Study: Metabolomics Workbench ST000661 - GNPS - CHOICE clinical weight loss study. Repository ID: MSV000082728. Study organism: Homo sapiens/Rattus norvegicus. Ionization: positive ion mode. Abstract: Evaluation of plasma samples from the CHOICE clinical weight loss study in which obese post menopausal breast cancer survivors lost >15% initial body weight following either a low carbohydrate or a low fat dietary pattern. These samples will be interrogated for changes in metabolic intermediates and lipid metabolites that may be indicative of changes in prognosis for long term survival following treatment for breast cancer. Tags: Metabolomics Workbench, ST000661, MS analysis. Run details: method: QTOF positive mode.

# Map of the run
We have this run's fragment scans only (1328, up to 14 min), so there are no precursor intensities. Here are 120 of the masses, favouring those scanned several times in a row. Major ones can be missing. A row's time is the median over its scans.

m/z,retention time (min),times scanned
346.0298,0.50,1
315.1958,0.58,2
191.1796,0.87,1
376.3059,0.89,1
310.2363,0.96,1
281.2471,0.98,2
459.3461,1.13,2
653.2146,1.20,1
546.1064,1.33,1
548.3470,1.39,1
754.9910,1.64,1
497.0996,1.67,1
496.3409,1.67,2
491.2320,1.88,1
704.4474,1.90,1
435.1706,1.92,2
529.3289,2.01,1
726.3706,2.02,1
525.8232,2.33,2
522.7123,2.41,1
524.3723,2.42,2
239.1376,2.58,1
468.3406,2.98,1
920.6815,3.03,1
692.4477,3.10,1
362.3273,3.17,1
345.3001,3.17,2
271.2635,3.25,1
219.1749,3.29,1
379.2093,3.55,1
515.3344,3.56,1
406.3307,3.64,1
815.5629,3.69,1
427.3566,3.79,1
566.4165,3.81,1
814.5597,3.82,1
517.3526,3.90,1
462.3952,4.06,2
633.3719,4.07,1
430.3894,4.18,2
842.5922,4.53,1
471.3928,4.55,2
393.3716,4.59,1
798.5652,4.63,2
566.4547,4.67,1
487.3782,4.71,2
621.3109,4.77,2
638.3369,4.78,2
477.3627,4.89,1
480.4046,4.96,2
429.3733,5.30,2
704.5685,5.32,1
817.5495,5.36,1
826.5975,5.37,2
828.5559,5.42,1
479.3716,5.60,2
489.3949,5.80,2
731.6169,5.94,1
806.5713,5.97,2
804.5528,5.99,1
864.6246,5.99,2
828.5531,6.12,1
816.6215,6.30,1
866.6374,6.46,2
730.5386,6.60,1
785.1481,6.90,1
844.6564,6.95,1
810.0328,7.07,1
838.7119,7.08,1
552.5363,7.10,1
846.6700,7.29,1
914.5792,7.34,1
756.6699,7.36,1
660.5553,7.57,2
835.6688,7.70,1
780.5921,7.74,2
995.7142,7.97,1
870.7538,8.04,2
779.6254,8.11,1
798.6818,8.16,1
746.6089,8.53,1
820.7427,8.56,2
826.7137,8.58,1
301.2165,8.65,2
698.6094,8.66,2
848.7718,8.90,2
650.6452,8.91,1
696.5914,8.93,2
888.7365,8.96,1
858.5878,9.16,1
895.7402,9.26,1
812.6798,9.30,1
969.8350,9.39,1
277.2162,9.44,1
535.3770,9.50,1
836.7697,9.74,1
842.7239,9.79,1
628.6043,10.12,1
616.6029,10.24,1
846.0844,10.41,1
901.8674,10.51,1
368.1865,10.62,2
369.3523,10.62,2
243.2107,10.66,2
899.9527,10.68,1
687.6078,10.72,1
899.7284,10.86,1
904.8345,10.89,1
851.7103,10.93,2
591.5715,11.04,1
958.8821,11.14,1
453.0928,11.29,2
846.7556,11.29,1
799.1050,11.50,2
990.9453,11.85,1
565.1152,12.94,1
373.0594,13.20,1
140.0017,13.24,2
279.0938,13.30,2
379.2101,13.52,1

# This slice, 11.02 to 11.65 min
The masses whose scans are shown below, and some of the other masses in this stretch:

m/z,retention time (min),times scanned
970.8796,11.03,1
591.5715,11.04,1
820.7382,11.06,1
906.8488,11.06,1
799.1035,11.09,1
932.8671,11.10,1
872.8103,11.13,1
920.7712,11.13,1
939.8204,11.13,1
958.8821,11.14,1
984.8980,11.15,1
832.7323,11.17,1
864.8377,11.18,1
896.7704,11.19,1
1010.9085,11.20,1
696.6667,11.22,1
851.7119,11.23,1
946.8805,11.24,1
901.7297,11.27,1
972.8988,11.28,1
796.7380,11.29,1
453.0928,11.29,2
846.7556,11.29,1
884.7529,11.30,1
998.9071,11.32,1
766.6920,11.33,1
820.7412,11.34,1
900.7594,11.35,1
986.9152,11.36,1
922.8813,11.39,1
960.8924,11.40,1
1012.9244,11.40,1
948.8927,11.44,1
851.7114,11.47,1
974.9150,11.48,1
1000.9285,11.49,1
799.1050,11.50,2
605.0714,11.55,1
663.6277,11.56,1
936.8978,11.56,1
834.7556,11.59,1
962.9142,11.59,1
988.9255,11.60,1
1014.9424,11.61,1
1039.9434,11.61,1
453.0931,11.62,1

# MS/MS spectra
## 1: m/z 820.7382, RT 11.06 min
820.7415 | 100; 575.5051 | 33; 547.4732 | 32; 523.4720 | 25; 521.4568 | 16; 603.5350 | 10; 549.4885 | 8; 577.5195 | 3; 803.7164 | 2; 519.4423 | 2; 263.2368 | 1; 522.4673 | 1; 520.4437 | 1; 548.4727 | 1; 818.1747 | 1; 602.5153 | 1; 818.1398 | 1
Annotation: Fragment formulas: 575.5051 C37H67O4+, 547.4732 C35H63O4+. Lipid: TG 48:2 (C51H94O6, [M+NH4]+). Only the total of carbons and double bonds is known.

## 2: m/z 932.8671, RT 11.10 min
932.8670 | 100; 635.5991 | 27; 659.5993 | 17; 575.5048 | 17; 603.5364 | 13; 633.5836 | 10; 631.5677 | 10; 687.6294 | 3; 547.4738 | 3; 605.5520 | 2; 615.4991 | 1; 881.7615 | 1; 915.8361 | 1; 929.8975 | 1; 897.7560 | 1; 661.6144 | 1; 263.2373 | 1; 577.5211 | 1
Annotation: Fragment formulas: 659.5993 C43H79O4+, 635.5991 C41H79O4+. Level 3: TG 56:2 | C59H110O6 | [M+NH4]+.

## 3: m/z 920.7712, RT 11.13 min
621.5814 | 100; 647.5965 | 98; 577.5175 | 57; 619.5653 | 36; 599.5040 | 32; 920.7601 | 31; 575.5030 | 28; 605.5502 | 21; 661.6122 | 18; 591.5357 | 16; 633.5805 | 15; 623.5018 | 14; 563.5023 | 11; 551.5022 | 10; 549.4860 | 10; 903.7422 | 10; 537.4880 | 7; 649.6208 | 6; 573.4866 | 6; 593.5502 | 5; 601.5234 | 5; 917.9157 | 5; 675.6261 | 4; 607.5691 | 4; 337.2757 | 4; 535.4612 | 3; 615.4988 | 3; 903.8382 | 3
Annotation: Fragments: 647.5965 C42H79O4+, 621.5814 C40H77O4+, 619.5653 C40H75O4+, 599.5040 C39H67O4+, 577.5175 C37H69O4+, 575.5030 C37H67O4+. Lipid: TG 56:8 (C59H98O6, [M+NH4]+).

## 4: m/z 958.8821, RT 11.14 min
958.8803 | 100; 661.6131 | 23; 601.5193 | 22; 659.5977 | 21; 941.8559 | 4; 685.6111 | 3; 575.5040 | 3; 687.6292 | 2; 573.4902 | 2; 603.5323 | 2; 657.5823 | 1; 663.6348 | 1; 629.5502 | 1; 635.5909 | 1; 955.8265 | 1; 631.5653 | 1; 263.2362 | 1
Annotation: Assigned ions: 941.8559 C61H113O6+, 661.6131 C43H81O4+, 659.5977 C43H79O4+, 601.5193 C39H69O4+. [M+NH4]+ of TG 58:3, C61H112O6 (rule-based lipid annotation).

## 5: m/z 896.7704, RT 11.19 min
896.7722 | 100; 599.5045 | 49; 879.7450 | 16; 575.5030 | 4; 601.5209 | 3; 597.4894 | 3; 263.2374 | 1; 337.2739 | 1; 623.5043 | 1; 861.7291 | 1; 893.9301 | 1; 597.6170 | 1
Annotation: Level 3: TG 54:6 | C57H98O6 | [M+NH4]+.

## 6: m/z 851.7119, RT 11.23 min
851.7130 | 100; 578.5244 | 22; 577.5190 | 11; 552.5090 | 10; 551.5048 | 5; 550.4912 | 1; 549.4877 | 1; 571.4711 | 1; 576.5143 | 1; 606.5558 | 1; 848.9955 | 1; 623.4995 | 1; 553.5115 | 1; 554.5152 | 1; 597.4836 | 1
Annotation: Tentative composition C53H96NaO6+.

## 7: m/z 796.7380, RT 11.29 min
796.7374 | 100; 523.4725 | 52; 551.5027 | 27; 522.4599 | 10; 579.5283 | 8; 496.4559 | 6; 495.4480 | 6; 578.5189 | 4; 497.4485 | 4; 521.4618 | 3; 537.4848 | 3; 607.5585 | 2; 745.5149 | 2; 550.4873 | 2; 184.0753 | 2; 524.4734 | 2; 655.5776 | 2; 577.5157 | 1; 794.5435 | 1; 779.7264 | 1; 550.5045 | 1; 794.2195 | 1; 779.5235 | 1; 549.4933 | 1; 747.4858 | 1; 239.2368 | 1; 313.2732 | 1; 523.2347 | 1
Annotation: Lipid: TG 46:0 (C49H94O6, [M+NH4]+).

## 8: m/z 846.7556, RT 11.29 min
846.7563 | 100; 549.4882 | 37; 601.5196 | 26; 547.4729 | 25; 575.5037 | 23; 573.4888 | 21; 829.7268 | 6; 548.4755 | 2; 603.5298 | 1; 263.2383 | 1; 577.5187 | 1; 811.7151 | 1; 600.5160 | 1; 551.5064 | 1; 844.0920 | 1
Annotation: Fragments: 601.5196 C39H69O4+, 549.4882 C35H65O4+, 547.4729 C35H63O4+. [M+NH4]+ of TG 50:3, C53H96O6 (rule-based lipid annotation).

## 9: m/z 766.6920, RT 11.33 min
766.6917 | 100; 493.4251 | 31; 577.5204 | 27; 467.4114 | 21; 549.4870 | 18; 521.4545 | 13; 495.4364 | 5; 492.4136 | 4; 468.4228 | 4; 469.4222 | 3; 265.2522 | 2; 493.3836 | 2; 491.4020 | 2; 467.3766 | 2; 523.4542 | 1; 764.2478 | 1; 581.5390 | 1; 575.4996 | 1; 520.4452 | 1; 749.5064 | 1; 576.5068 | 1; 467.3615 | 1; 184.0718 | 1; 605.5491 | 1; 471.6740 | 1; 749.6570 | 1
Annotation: Fragment formulas: 577.5204 C37H69O4+, 493.4251 C31H57O4+. Level 3: TG 44:1 | C47H88O6 | [M+NH4]+.

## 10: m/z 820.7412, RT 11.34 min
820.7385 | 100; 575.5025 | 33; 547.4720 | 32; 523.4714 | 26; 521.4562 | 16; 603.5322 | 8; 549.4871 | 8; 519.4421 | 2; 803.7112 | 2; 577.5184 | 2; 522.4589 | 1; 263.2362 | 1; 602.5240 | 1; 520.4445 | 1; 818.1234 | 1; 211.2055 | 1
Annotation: Fragments: 575.5025 C37H67O4+, 547.4720 C35H63O4+. Lipid: TG 48:2 (C51H94O6, [M+NH4]+). Sum composition; the individual chains are not resolved.

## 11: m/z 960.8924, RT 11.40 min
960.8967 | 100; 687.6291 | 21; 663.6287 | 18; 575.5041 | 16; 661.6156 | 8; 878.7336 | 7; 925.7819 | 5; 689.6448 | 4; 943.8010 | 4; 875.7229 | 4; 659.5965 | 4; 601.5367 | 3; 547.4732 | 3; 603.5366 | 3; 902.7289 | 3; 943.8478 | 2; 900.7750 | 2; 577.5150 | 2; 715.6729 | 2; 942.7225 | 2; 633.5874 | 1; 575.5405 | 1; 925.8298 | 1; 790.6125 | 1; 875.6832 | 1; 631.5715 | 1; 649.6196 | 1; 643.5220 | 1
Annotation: Assigned product ions: 689.6448 C45H85O4+, 687.6291 C45H83O4+, 663.6287 C43H83O4+, 661.6156 C43H81O4+, 659.5965 C43H79O4+, 575.5041 C37H67O4+. [M+NH4]+ of TG 58:2, C61H114O6 (rule-based lipid annotation).

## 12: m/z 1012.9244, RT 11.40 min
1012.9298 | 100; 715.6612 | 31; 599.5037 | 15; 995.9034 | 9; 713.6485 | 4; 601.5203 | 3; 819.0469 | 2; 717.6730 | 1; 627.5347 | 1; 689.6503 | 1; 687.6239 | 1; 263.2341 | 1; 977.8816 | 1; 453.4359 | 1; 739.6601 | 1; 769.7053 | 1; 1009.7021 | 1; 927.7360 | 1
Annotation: Fragments: 995.9034 C65H119O6+, 715.6612 C47H87O4+, 713.6485 C47H85O4+, 599.5037 C39H67O4+. Level 3: TG 62:4 | C65H118O6 | [M+NH4]+.

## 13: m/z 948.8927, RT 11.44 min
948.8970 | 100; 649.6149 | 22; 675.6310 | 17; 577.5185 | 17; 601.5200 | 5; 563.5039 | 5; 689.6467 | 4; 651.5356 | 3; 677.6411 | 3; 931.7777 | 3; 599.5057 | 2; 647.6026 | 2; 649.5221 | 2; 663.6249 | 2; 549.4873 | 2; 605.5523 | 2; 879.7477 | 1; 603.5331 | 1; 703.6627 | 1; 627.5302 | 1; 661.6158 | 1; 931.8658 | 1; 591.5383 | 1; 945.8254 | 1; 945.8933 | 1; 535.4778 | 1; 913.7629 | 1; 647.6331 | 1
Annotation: Peaks explained: 675.6310 C44H83O4+, 649.6149 C42H81O4+, 577.5185 C37H69O4+, 563.5039 C36H67O4+. triacylglycerol; TG 57:1; C60H114O6; [M+NH4]+.

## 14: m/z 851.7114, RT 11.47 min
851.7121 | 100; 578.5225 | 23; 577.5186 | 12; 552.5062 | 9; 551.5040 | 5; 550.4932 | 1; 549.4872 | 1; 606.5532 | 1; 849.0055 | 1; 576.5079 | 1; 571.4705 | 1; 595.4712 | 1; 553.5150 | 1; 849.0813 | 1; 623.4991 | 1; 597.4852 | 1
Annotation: Tentative composition C53H96NaO6+.

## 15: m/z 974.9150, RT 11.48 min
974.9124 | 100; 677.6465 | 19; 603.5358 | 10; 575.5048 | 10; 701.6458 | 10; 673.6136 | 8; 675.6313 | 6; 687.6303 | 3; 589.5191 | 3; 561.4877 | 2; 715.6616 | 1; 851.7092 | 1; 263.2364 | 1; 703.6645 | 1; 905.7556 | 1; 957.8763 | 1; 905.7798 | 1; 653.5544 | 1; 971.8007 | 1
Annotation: Fragments: 677.6465 C44H85O4+, 603.5358 C39H71O4+, 575.5048 C37H67O4+. triacylglycerol; TG 59:2; C62H116O6; [M+NH4]+.

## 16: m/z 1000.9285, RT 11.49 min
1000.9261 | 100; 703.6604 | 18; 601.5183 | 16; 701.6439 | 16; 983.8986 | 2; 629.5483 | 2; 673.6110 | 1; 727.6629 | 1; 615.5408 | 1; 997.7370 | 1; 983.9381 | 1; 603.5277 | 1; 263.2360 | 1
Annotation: Assigned ions: 703.6604 C46H87O4+, 701.6439 C46H85O4+, 601.5183 C39H69O4+. Level 3: TG 61:3 | C64H118O6 | [M+NH4]+.

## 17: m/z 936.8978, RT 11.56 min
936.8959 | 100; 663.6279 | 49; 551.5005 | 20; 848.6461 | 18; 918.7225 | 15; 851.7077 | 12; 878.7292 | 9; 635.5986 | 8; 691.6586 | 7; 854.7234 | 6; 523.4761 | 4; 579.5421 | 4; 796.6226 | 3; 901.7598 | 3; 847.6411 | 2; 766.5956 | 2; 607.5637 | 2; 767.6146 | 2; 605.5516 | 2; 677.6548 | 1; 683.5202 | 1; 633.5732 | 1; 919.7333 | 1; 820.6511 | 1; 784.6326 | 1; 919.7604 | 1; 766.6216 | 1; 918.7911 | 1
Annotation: Fragments: 691.6586 C45H87O4+, 663.6279 C43H83O4+, 635.5986 C41H79O4+. triacylglycerol; TG 56:0; C59H114O6; [M+NH4]+.

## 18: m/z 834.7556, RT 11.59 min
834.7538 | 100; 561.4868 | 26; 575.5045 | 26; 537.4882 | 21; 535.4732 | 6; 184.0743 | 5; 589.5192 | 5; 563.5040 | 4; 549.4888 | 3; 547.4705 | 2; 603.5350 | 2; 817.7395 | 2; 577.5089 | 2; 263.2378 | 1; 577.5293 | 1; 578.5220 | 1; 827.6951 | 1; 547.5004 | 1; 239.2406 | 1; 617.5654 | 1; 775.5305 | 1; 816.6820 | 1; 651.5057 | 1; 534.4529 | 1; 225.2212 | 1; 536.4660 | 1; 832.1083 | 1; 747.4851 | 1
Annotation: Assigned ions: 575.5045 C37H67O4+, 561.4868 C36H65O4+. triacylglycerol; TG 49:2; C52H96O6; [M+NH4]+.

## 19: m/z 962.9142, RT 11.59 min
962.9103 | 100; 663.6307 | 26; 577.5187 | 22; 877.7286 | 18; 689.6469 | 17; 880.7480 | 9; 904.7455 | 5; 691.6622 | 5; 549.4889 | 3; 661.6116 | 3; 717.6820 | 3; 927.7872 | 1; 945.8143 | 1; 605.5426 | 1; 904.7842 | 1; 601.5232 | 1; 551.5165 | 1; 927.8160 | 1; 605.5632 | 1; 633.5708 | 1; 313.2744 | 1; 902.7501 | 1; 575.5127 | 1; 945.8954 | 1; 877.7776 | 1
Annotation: Fragment formulas: 691.6622 C45H87O4+, 689.6469 C45H85O4+, 663.6307 C43H83O4+, 577.5187 C37H69O4+. Level 3: TG 58:1 | C61H116O6 | [M+NH4]+.

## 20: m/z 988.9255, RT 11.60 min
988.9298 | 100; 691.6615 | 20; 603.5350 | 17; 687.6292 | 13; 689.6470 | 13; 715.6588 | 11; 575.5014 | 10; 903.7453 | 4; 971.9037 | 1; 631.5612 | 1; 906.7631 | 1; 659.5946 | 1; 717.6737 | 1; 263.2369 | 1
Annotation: Peaks explained: 691.6615 C45H87O4+, 687.6292 C45H83O4+, 603.5350 C39H71O4+. Lipid: TG 60:2 (C63H118O6, [M+NH4]+).

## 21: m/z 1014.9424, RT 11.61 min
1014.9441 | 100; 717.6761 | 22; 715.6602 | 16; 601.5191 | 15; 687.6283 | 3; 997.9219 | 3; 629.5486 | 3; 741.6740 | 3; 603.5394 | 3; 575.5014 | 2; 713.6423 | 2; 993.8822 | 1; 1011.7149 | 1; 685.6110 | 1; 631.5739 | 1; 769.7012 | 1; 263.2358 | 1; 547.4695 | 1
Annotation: Fragments: 717.6761 C47H89O4+, 715.6602 C47H87O4+, 687.6283 C45H83O4+, 601.5191 C39H69O4+. Lipid: TG 62:3 (C65H120O6, [M+NH4]+).

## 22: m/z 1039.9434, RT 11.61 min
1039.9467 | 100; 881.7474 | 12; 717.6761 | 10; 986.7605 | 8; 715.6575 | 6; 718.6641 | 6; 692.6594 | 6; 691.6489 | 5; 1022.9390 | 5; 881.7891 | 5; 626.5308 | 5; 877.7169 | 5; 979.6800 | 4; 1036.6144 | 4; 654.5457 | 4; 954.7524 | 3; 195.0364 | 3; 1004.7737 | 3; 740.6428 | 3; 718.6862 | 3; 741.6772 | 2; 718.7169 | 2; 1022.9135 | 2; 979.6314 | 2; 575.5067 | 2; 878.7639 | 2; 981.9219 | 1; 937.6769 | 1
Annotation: Precursor loses NH3 to 1022.9135. Tentative composition C67H124NO6+. What was isolated is the M+1 isotope of that ion. Estimated probability 0.79.

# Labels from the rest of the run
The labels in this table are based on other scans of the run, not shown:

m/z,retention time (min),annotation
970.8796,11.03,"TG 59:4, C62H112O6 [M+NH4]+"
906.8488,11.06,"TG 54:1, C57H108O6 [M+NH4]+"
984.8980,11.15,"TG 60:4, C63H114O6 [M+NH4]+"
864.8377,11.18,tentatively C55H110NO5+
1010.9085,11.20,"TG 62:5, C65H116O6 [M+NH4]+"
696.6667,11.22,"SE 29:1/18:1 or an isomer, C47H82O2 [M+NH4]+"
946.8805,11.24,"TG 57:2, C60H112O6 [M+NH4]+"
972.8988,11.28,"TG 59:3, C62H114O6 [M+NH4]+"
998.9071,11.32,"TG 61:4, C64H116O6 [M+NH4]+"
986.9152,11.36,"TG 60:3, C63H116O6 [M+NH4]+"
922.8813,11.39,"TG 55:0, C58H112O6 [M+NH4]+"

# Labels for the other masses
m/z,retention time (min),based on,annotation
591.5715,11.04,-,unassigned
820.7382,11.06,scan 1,"TG 48:2, C51H94O6 [M+NH4]+"
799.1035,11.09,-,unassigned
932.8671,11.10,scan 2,"TG 56:2, C59H110O6 [M+NH4]+"
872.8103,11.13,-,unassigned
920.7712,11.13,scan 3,"TG 56:8, C59H98O6 [M+NH4]+"
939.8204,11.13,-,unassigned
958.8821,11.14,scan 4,"TG 58:3, C61H112O6 [M+NH4]+"
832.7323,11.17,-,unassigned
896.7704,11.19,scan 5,"TG 54:6, C57H98O6 [M+NH4]+"
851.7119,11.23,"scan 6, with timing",probably [M+Na]+ of the molecule that gives 846.7556 (TG 50:3)
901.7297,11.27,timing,probably [M+Na]+ of the molecule that gives 896.7704 (TG 54:6)
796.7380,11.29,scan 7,"TG 46:0, C49H94O6 [M+NH4]+"
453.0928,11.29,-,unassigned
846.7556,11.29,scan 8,"TG 50:3, C53H96O6 [M+NH4]+"
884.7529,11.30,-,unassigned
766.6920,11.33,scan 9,"TG 44:1, C47H88O6 [M+NH4]+"
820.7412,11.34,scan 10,"TG 48:2, C51H94O6 [M+NH4]+"
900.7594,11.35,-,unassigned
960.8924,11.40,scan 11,"TG 58:2, C61H114O6 [M+NH4]+"
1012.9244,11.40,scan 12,"TG 62:4, C65H118O6 [M+NH4]+"
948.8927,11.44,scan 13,"TG 57:1, C60H114O6 [M+NH4]+"
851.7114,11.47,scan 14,tentatively C53H96NaO6+
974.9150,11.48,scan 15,"TG 59:2, C62H116O6 [M+NH4]+"
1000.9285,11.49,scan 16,"TG 61:3, C64H118O6 [M+NH4]+"
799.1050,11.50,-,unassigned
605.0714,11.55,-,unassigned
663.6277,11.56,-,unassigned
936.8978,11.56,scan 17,"TG 56:0, C59H114O6 [M+NH4]+"
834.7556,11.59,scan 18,"TG 49:2, C52H96O6 [M+NH4]+"
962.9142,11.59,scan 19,"TG 58:1, C61H116O6 [M+NH4]+"
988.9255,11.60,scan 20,"TG 60:2, C63H118O6 [M+NH4]+"
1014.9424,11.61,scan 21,"TG 62:3, C65H120O6 [M+NH4]+"
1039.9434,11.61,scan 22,perhaps an isotope peak of C67H124NO6+
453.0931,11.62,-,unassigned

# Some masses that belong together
- At 11.19 min, 2 masses probably come from one molecule, TG 54:6 (C57H98O6): 896.7704 [M+NH4]+ and 901.7297 [M+Na]+.
- At 11.29 min, 2 masses probably come from one molecule, TG 50:3 (C53H96O6): 846.7556 [M+NH4]+ and 851.7119 [M+Na]+.